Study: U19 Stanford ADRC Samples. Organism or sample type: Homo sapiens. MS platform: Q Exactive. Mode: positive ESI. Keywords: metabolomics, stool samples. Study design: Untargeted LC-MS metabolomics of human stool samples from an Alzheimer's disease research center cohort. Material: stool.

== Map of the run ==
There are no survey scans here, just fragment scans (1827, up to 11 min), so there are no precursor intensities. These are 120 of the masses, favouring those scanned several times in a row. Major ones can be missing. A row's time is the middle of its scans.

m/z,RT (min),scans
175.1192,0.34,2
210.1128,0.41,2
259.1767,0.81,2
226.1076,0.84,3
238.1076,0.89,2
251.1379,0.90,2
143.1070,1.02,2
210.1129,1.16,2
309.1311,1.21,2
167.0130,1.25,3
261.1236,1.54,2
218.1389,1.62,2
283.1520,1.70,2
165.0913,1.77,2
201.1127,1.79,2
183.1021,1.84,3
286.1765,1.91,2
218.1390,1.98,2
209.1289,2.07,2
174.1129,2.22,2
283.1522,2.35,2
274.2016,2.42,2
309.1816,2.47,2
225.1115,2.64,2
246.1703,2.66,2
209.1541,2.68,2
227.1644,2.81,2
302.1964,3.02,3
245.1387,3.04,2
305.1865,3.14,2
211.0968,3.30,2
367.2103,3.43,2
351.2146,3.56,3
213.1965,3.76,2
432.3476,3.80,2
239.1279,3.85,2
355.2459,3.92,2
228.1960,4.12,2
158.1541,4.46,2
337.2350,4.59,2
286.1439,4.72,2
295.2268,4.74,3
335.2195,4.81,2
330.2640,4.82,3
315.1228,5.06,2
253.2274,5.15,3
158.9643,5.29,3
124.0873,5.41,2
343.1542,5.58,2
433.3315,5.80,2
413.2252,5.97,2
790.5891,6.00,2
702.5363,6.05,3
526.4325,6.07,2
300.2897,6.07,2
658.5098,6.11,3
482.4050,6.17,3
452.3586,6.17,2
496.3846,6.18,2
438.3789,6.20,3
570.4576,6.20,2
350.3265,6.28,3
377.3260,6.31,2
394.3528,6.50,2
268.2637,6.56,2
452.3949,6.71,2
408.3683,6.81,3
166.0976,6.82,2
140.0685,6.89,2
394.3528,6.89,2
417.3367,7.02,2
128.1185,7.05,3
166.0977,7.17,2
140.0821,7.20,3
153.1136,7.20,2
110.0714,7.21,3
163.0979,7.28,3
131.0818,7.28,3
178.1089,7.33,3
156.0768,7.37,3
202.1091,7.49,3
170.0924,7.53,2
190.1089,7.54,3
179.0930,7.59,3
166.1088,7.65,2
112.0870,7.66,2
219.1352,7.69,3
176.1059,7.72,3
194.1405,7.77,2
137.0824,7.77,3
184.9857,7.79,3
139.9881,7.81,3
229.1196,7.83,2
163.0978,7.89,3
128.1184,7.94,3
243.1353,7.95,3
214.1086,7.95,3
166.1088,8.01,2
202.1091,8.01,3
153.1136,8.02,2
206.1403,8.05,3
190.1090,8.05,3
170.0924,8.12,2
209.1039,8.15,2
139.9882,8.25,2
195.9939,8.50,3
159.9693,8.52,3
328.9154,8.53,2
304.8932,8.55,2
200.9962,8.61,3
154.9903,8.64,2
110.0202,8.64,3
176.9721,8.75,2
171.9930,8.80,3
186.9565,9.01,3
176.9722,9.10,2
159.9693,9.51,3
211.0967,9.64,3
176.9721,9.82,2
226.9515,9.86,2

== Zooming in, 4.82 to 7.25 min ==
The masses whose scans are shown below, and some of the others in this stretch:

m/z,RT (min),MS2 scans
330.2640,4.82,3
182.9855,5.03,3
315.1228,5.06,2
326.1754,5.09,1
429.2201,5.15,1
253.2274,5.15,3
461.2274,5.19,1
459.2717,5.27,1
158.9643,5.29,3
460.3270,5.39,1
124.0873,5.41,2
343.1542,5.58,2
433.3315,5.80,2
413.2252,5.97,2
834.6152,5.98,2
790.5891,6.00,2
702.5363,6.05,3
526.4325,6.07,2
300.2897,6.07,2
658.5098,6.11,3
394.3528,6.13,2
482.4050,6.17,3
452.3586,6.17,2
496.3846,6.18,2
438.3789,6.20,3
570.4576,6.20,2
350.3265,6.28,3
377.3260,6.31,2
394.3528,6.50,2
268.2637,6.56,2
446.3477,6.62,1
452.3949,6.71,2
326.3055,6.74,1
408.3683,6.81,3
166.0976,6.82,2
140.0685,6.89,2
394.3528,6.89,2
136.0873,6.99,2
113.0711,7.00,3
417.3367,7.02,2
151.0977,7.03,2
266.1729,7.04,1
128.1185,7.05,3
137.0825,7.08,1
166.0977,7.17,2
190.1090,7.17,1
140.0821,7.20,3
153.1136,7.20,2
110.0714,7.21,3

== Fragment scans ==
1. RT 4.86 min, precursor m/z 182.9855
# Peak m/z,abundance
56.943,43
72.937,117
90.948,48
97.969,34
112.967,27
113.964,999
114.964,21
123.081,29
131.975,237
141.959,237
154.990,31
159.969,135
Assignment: Likely inorganic or metal-containing ion. (p = 0.80)

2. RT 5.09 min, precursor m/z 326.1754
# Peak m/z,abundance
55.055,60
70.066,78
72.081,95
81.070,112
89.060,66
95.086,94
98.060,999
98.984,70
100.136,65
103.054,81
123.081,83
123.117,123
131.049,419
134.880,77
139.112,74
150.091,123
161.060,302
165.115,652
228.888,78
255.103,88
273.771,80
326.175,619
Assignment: Tentatively O=C(C=CC=CCCC=Cc1ccc2c(c1)OCO2)N1CCCC1 (C20H23NO3, [M+H]+). (p = 0.69). Likely class: Benzodioxoles.
Possible structures for C20H23NO3 [M+H]+ (probability): O=C(C=CC=CCCC=Cc1ccc2c(c1)OCO2)N1CCCC1 69% | not listed 31%
Annotated peaks: 326.175: C20H24NO3+ (precursor) | 255.103: C16H15O3+ (C4H9N lost) | 165.115: C10H15NO+• | 161.060: C10H9O2+ (C10H15NO lost) | 150.091: C9H12NO+ (C11H12O2 lost) | 139.112: C9H15O+ (C11H9NO2 lost) | 131.049: C9H7O+ (C11H17NO2 lost) | 123.117: C9H15+ | 123.081: C8H11O+ | 103.054: C8H7+ | 98.060: C5H8NO+ | 95.086: C7H11+ | 81.070: C6H9+ | 72.081: C4H10N+ | 70.066: C4H8N+ | 55.055: C4H7+

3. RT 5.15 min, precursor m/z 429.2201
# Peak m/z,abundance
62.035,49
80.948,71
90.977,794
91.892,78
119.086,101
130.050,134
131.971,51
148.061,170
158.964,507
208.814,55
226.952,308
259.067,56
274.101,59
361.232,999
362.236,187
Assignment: Low-mass fragments fit 148.061 C5H10NO4+, 130.050 C5H8NO3+, 119.086 C9H11+.

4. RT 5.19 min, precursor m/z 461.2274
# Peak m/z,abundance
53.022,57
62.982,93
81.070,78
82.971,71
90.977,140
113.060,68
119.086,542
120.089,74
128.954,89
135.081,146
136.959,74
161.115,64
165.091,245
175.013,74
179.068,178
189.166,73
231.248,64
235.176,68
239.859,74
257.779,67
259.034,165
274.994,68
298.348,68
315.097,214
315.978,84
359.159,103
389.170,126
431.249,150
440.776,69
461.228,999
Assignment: Ion C20H39NaO8P+, likely [M+Na]+ of C20H39O8P; structure open. Another ion of the same compound would help confirm this. (p = 0.72).
Annotated peaks: 461.228: C20H39NaO8P+ (precursor) | 389.170: C16H31NaO7P+ (C4H8O lost) | 359.159: C15H29NaO6P+ (C5H10O2 lost) | 315.097: C12H21NaO6P+ (C8H18O2 lost) | 259.034: C8H13NaO6P+ | 179.068: C8H12NaO3+ | 175.013: C4H9NaO4P+ | 165.091: C10H13O2+ | 135.081: C9H11O+ | 119.086: C9H11+ | 113.060: C6H9O2+ | 81.070: C6H9+

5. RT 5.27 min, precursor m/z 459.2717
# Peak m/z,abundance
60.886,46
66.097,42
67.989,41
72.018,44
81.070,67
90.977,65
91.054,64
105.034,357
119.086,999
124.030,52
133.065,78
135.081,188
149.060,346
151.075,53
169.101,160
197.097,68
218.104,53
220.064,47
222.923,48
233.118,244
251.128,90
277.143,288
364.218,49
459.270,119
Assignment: Low-mass fragments fit 169.101 C13H13+, 135.081 C9H11O+, 119.086 C9H11+, 91.054 C7H7+, 81.070 C6H9+.

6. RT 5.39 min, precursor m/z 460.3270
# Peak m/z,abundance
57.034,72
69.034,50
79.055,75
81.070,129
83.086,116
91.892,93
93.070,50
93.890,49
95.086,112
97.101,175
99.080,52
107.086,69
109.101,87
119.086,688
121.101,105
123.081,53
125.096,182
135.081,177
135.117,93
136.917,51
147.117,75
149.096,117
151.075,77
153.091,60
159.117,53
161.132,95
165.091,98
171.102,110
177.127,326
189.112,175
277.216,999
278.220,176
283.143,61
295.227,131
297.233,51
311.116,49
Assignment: Low-mass fragments fit 171.102 C9H15O3+, 161.132 C12H17+, 159.117 C12H15+, 149.096 C10H13O+, 147.117 C11H15+, 135.117 C10H15+, 135.081 C9H11O+, 125.096 C8H13O+, 123.081 C8H11O+, 121.101 C9H13+, 119.086 C9H11+, 109.101 C8H13+, 107.086 C8H11+, 99.080 C6H11O+, 97.101 C7H13+, 95.086 C7H11+, 93.070 C7H9+, 83.086 C6H11+, 81.070 C6H9+, 79.055 C6H7+, 69.034 C4H5O+, 57.034 C3H5O+.

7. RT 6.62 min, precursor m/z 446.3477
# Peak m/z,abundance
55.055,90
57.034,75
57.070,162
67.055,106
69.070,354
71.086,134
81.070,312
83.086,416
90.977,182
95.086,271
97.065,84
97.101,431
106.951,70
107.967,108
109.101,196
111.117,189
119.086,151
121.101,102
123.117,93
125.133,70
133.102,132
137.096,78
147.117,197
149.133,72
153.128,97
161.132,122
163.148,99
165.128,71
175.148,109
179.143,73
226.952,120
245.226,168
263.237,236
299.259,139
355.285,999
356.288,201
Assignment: Tentative composition C24H48NO6+. (p = 0.73).
Possible structures for C24H44O6 [M+NH4]+ (probability): Sorbitan monooleate, CCCCCCCCC=CCCCCCCCC(=O)OCC(O)C1OCC(O)C1O 25% | Stearolac, CCCCCCCCCCCCCCCCCC(=O)OC(C)C(=O)OC(C)C(=O)O 8% | not listed 67%
Annotated peaks: 355.285: C21H39O4+ (C3H9NO2 lost) | 299.259: C18H35O3+ (C6H13NO3 lost) | 245.226: C18H29+ | 179.143: C12H19O+ | 175.148: C13H19+ | 165.128: C11H17O+ | 163.148: C12H19+ | 161.132: C12H17+ | 153.128: C10H17O+ | 149.133: C11H17+ | 147.117: C11H15+ | 137.096: C9H13O+ | 133.102: C10H13+ | 125.133: C9H17+ | 123.117: C9H15+ | 121.101: C9H13+ | 119.086: C9H11+ | 111.117: C8H15+ | 109.101: C8H13+ | 97.101: C7H13+ | 97.065: C6H9O+ | 95.086: C7H11+ | 83.086: C6H11+ | 81.070: C6H9+ | 71.086: C5H11+ | 69.070: C5H9+ | 67.055: C5H7+ | 57.070: C4H9+ | 57.034: C3H5O+ | 55.055: C4H7+

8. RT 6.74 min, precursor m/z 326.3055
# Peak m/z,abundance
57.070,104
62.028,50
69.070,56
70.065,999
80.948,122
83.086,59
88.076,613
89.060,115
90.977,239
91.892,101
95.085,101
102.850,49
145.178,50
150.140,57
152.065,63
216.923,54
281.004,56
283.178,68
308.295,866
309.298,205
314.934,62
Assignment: Ion C20H40NO2+, likely [M+H]+ of C20H39NO2; structure open. (p = 0.74).
Possible structures for C20H39NO2 [M+H]+ (probability): N-(4-oxobutyl)hexadecanamide, CCCCCCCCCCCCCCCC(=O)NCCCC=O 21% | not listed 79%
Annotated peaks: 308.295: C20H38NO+ (H2O lost) | 95.085: C7H11+ | 88.076: C4H10NO+ | 83.086: C6H11+ | 70.065: C4H8N+ | 69.070: C5H9+ | 57.070: C4H9+

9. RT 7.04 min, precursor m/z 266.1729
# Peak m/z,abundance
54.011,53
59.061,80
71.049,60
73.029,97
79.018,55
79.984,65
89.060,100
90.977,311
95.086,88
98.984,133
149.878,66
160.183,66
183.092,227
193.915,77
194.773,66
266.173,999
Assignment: Composition C13H25NNaO3+; not identified further. Another ion of the same compound would help confirm this.

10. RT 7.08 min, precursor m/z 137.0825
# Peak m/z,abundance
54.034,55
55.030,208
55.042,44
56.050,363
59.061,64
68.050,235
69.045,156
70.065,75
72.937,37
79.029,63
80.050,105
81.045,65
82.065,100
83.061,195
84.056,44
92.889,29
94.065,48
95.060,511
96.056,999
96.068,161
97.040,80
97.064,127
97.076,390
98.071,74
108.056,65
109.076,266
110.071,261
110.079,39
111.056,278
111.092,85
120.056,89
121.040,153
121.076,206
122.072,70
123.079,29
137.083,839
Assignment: Composition C6H9N4+; not identified further. (p = 0.96).
Annotated peaks: 137.083: C6H9N4+ (precursor) | 120.056: C6H6N3+ (NH3 lost) | 110.071: C5H8N3+ (HCN lost) | 108.056: C5H6N3+ (CH3N lost) | 98.071: C4H8N3+ (C2HN lost) | 97.076: C5H9N2+ (CN2 lost) | 96.056: C4H6N3+ (C2H3N lost) | 95.060: C5H7N2+ (CH2N2 lost) | 84.056: C3H6N3+ (C3H3N lost) | 83.061: C4H7N2+ (C2H2N2 lost) | 82.065: C5H8N+ (CHN3 lost) | 81.045: C4H5N2+ (C2H4N2 lost) | 80.050: C5H6N+ (CH3N3 lost) | 79.029: C4H3N2+ (C2H6N2 lost) | 70.065: C4H8N+ (C2HN3 lost) | 69.045: C3H5N2+ (C3H4N2 lost) | 68.050: C4H6N+ (C2H3N3 lost) | 59.061: C2H7N2+ (C4H2N2 lost) | 56.050: C3H6N+ (C3H3N3 lost) | 55.030: C2H3N2+ (C4H6N2 lost) | 54.034: C3H4N+ (C3H5N3 lost)

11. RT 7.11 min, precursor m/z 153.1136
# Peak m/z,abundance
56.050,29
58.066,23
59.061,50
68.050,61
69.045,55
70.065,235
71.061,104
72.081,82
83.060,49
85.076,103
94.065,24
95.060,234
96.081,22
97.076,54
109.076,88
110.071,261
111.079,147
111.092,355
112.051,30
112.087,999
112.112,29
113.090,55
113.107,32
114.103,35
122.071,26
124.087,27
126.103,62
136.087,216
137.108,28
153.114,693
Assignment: Composition C7H13N4+; not identified further. (p = 0.98).
Annotated peaks: 153.114: C7H13N4+ (precursor) | 136.087: C7H10N3+ (NH3 lost) | 126.103: C6H12N3+ (HCN lost) | 112.087: C5H10N3+ (C2H3N lost) | 111.092: C6H11N2+ (CH2N2 lost) | 110.071: C5H8N3+ (C2H5N lost) | 109.076: C6H9N2+ (CH4N2 lost) | 97.076: C5H9N2+ (C2H4N2 lost) | 95.060: C5H7N2+ (C2H6N2 lost) | 85.076: C4H9N2+ (C3H4N2 lost) | 83.060: C4H7N2+ (C3H6N2 lost) | 72.081: C4H10N+ (C3H3N3 lost) | 71.061: C3H7N2+ (C4H6N2 lost) | 70.065: C4H8N+ (C3H5N3 lost) | 69.045: C3H5N2+ (C4H8N2 lost) | 68.050: C4H6N+ (C3H7N3 lost) | 59.061: C2H7N2+ (C5H6N2 lost)

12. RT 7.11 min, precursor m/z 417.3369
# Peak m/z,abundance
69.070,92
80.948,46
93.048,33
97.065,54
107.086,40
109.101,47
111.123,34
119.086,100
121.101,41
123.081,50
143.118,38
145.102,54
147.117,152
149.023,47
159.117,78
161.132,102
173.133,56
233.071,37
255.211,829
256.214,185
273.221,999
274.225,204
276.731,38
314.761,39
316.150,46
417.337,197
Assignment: Tentative: Tigogenin (C27H44O3, [M+H]+), CC1CCC2(OC1)OC1CC3C4CCC5CC(O)CCC5(C)C4CCC3(C)C1C2C, or a close isomer.
Annotated peaks: 417.337: C27H45O3+ (precursor) | 273.221: C19H29O+ (C8H16O2 lost) | 255.211: C19H27+ (C8H18O3 lost) | 173.133: C13H17+ | 161.132: C12H17+ | 159.117: C12H15+ | 147.117: C11H15+ | 145.102: C11H13+ | 121.101: C9H13+ | 109.101: C8H13+ | 97.065: C6H9O+ | 69.070: C5H9+

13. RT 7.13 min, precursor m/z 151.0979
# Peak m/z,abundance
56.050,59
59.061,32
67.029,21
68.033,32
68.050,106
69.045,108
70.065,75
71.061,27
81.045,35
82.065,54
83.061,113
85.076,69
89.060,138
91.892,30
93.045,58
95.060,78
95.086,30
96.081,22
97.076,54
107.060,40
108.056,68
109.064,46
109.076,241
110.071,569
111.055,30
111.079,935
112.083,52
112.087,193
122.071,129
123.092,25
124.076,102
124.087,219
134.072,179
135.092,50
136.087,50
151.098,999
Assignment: Composition C7H11N4+; not identified further. (p = 0.99).
Annotated peaks: 151.098: C7H11N4+ (precursor) | 134.072: C7H8N3+ (NH3 lost) | 124.087: C6H10N3+ (HCN lost) | 122.071: C6H8N3+ (CH3N lost) | 112.087: C5H10N3+ (C2HN lost) | 110.071: C5H8N3+ (C2H3N lost) | 109.076: C6H9N2+ (CH2N2 lost) | 108.056: C5H6N3+ (C2H5N lost) | 107.060: C6H7N2+ (CH4N2 lost) | 97.076: C5H9N2+ (C2H2N2 lost) | 95.060: C5H7N2+ (C2H4N2 lost) | 93.045: C5H5N2+ (C2H6N2 lost) | 85.076: C4H9N2+ (C3H2N2 lost) | 83.061: C4H7N2+ (C3H4N2 lost) | 82.065: C5H8N+ (C2H3N3 lost) | 70.065: C4H8N+ (C3H3N3 lost) | 69.045: C3H5N2+ (C4H6N2 lost) | 68.050: C4H6N+ (C3H5N3 lost) | 56.050: C3H6N+ (C4H5N3 lost)

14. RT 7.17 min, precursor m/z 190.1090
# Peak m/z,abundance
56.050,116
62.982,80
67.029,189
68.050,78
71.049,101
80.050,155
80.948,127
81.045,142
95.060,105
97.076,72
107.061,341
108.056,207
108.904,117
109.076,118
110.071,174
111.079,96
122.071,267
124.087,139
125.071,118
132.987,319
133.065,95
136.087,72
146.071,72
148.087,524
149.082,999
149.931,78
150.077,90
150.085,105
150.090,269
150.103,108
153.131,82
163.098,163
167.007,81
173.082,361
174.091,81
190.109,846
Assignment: Composition C9H12N5+; not identified further. (p = 0.98).
Annotated peaks: 190.109: C9H12N5+ (precursor) | 173.082: C9H9N4+ (NH3 lost) | 163.098: C8H11N4+ (HCN lost) | 150.103: C8H12N3+ (CN2 lost) | 150.090: C7H10N4+• | 150.077: C6H8N5+ (C3H4 lost) | 149.082: C7H9N4+ (C2H3N lost) | 148.087: C8H10N3+ (CH2N2 lost) | 146.071: C8H8N3+ (CH4N2 lost) | 136.087: C7H10N3+ (C2H2N2 lost) | 124.087: C6H10N3+ (C3H2N2 lost) | 122.071: C6H8N3+ (C3H4N2 lost) | 110.071: C5H8N3+ (C4H4N2 lost) | 109.076: C6H9N2+ (C3H3N3 lost) | 108.056: C5H6N3+ (C4H6N2 lost) | 107.061: C6H7N2+ (C3H5N3 lost) | 97.076: C5H9N2+ (C4H3N3 lost) | 95.060: C5H7N2+ (C4H5N3 lost) | 81.045: C4H5N2+ (C5H7N3 lost) | 80.050: C5H6N+ (C4H6N4 lost) | 68.050: C4H6N+ (C5H6N4 lost) | 67.029: C3H3N2+ (C6H9N3 lost) | 56.050: C3H6N+ (C6H6N4 lost)

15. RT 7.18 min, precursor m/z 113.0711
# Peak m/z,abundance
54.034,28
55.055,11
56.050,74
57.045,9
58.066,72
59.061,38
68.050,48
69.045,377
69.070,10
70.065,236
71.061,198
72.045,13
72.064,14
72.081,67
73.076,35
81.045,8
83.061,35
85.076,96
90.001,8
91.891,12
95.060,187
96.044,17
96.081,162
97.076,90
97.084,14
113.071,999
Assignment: Ion C5H9N2O+, likely [M+H]+ of C5H8N2O; structure open. (p = 0.83).
Possible structures for C5H8N2O [M+H]+ (probability): OCCn1ccnc1 25% | not listed 75%
Annotated peaks: 113.071: C5H9N2O+ (precursor) | 96.044: C5H6NO+ (NH3 lost) | 95.060: C5H7N2+ (H2O lost) | 85.076: C4H9N2+ (CO lost) | 83.061: C4H7N2+ (CH2O lost) | 71.061: C3H7N2+ (C2H2O lost) | 70.065: C4H8N+ (HNCO lost) | 69.045: C3H5N2+ (C2H4O lost) | 68.050: C4H6N+ (CH3NO lost) | 59.061: C2H7N2+ (C3H2O lost) | 58.066: C3H8N+ (C2HNO lost) | 56.050: C3H6N+ (C2H3NO lost) | 54.034: C3H4N+ (C2H5NO lost)

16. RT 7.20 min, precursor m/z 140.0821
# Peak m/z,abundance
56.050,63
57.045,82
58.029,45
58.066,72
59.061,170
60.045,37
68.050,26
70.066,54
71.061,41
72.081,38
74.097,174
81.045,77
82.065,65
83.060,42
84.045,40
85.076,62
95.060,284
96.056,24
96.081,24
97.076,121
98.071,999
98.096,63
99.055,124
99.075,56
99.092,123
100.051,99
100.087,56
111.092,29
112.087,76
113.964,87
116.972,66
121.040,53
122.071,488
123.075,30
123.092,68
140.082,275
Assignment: Ion C6H10N3O+, likely [M+H]+ of C6H9N3O; structure open. (p = 0.91).
Annotated peaks: 140.082: C6H10N3O+ (precursor) | 122.071: C6H8N3+ (H2O lost) | 112.087: C5H10N3+ (CO lost) | 100.051: C3H6N3O+ (C3H4 lost) | 99.055: C4H7N2O+ (C2H3N lost) | 98.071: C4H8N3+ (C2H2O lost) | 97.076: C5H9N2+ (HNCO lost) | 95.060: C5H7N2+ (CH3NO lost) | 85.076: C4H9N2+ (C2HNO lost) | 84.045: C4H6NO+ (C2H4N2 lost) | 83.060: C4H7N2+ (C2H3NO lost) | 82.065: C5H8N+ (CH2N2O lost) | 81.045: C4H5N2+ (C2H5NO lost) | 71.061: C3H7N2+ (C3H3NO lost) | 70.066: C4H8N+ (C2H2N2O lost) | 59.061: C2H7N2+ (C4H3NO lost) | 58.066: C3H8N+ (C3H2N2O lost) | 58.029: C2H4NO+ (C4H6N2 lost) | 57.045: C2H5N2+ (C4H5NO lost) | 56.050: C3H6N+ (C3H4N2O lost)

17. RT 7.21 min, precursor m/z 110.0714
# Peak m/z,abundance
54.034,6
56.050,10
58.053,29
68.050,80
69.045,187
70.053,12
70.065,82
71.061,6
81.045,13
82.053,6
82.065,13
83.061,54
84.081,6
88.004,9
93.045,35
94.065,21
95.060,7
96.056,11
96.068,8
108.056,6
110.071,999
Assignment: Composition C5H8N3+; not identified further. (p = 1.00).
Annotated peaks: 110.071: C5H8N3+ (precursor) | 96.056: C4H6N3+ (CH2 lost) | 93.045: C5H5N2+ (NH3 lost) | 83.061: C4H7N2+ (HCN lost) | 81.045: C4H5N2+ (CH3N lost) | 70.065: C4H8N+ (CN2 lost) | 69.045: C3H5N2+ (C2H3N lost) | 68.050: C4H6N+ (CH2N2 lost) | 56.050: C3H6N+ (C2H2N2 lost)

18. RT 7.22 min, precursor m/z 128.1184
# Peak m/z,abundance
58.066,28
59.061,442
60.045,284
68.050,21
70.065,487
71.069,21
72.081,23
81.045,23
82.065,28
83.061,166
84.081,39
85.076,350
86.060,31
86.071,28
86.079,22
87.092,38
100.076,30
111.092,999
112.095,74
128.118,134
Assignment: Composition C6H14N3+; not identified further. (p = 1.00).
Possible structures for C6H13N3 [M+H]+ (probability): 2-(2-methyl-4,5-dihydroimidazol-1-yl)ethanamine, CC1=NCCN1CCN 10% | not listed 90%
Annotated peaks: 128.118: C6H14N3+ (precursor) | 111.092: C6H11N2+ (NH3 lost) | 85.076: C4H9N2+ (C2H5N lost) | 83.061: C4H7N2+ (C2H7N lost) | 70.065: C4H8N+ (C2H6N2 lost) | 59.061: C2H7N2+ (C4H7N lost)

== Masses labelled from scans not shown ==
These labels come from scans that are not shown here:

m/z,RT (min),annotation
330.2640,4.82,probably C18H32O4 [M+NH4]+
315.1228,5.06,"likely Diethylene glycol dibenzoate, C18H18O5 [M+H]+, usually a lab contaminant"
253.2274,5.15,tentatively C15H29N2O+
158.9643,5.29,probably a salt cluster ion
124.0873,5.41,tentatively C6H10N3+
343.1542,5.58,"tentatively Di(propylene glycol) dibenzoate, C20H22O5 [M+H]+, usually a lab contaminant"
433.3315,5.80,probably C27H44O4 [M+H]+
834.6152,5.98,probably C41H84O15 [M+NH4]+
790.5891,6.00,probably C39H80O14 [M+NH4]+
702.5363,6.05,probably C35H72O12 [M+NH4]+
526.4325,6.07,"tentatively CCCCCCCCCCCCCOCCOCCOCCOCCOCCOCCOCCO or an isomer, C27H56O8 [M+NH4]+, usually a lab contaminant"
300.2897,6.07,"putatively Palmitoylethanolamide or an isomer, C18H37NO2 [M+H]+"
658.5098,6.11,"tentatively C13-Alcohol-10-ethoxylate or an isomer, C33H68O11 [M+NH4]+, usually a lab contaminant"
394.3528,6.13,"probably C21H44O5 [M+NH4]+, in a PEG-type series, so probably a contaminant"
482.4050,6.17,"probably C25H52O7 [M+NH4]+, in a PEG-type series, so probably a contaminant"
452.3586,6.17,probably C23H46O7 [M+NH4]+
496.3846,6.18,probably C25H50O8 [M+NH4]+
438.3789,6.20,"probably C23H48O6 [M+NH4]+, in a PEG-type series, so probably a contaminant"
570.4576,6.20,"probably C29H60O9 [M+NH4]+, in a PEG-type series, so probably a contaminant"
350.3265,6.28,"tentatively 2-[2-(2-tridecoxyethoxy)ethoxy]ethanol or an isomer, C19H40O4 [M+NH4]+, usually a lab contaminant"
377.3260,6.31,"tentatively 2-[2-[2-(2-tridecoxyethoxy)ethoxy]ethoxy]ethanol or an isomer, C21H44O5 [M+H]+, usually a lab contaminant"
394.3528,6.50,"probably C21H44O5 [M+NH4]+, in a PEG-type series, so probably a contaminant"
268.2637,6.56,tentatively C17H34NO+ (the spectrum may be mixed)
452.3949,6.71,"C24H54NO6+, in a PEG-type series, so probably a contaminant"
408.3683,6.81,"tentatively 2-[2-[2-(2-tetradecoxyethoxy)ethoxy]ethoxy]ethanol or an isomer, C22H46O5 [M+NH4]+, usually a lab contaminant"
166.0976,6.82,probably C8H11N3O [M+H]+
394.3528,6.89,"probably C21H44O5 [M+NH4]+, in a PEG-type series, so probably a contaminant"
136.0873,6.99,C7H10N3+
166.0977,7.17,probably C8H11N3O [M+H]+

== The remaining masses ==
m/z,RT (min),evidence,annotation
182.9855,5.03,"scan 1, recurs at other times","probably an inorganic or metal-containing ion (perhaps background, or a peak's tail)"
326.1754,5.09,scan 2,"tentatively O=C(C=CC=CCCC=Cc1ccc2c(c1)OCO2)N1CCCC1, C20H23NO3 [M+H]+"
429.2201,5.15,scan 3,no label
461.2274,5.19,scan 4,probably C20H39O8P [M+Na]+
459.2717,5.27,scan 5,no label
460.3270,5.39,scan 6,no label
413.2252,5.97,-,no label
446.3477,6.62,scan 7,tentatively C24H48NO6+
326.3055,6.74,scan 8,probably C20H39NO2 [M+H]+
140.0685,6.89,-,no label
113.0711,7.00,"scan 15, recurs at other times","probably C5H8N2O [M+H]+ (perhaps background, or a peak's tail)"
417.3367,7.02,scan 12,"tentatively Tigogenin or an isomer, C27H44O3 [M+H]+"
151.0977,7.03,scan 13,C7H11N4+
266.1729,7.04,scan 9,probably C13H25NNaO3+
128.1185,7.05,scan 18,C6H14N3+
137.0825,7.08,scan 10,C6H9N4+
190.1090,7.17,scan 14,C9H12N5+
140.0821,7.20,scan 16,probably C6H9N3O [M+H]+
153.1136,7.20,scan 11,C7H13N4+
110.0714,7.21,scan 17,C5H8N3+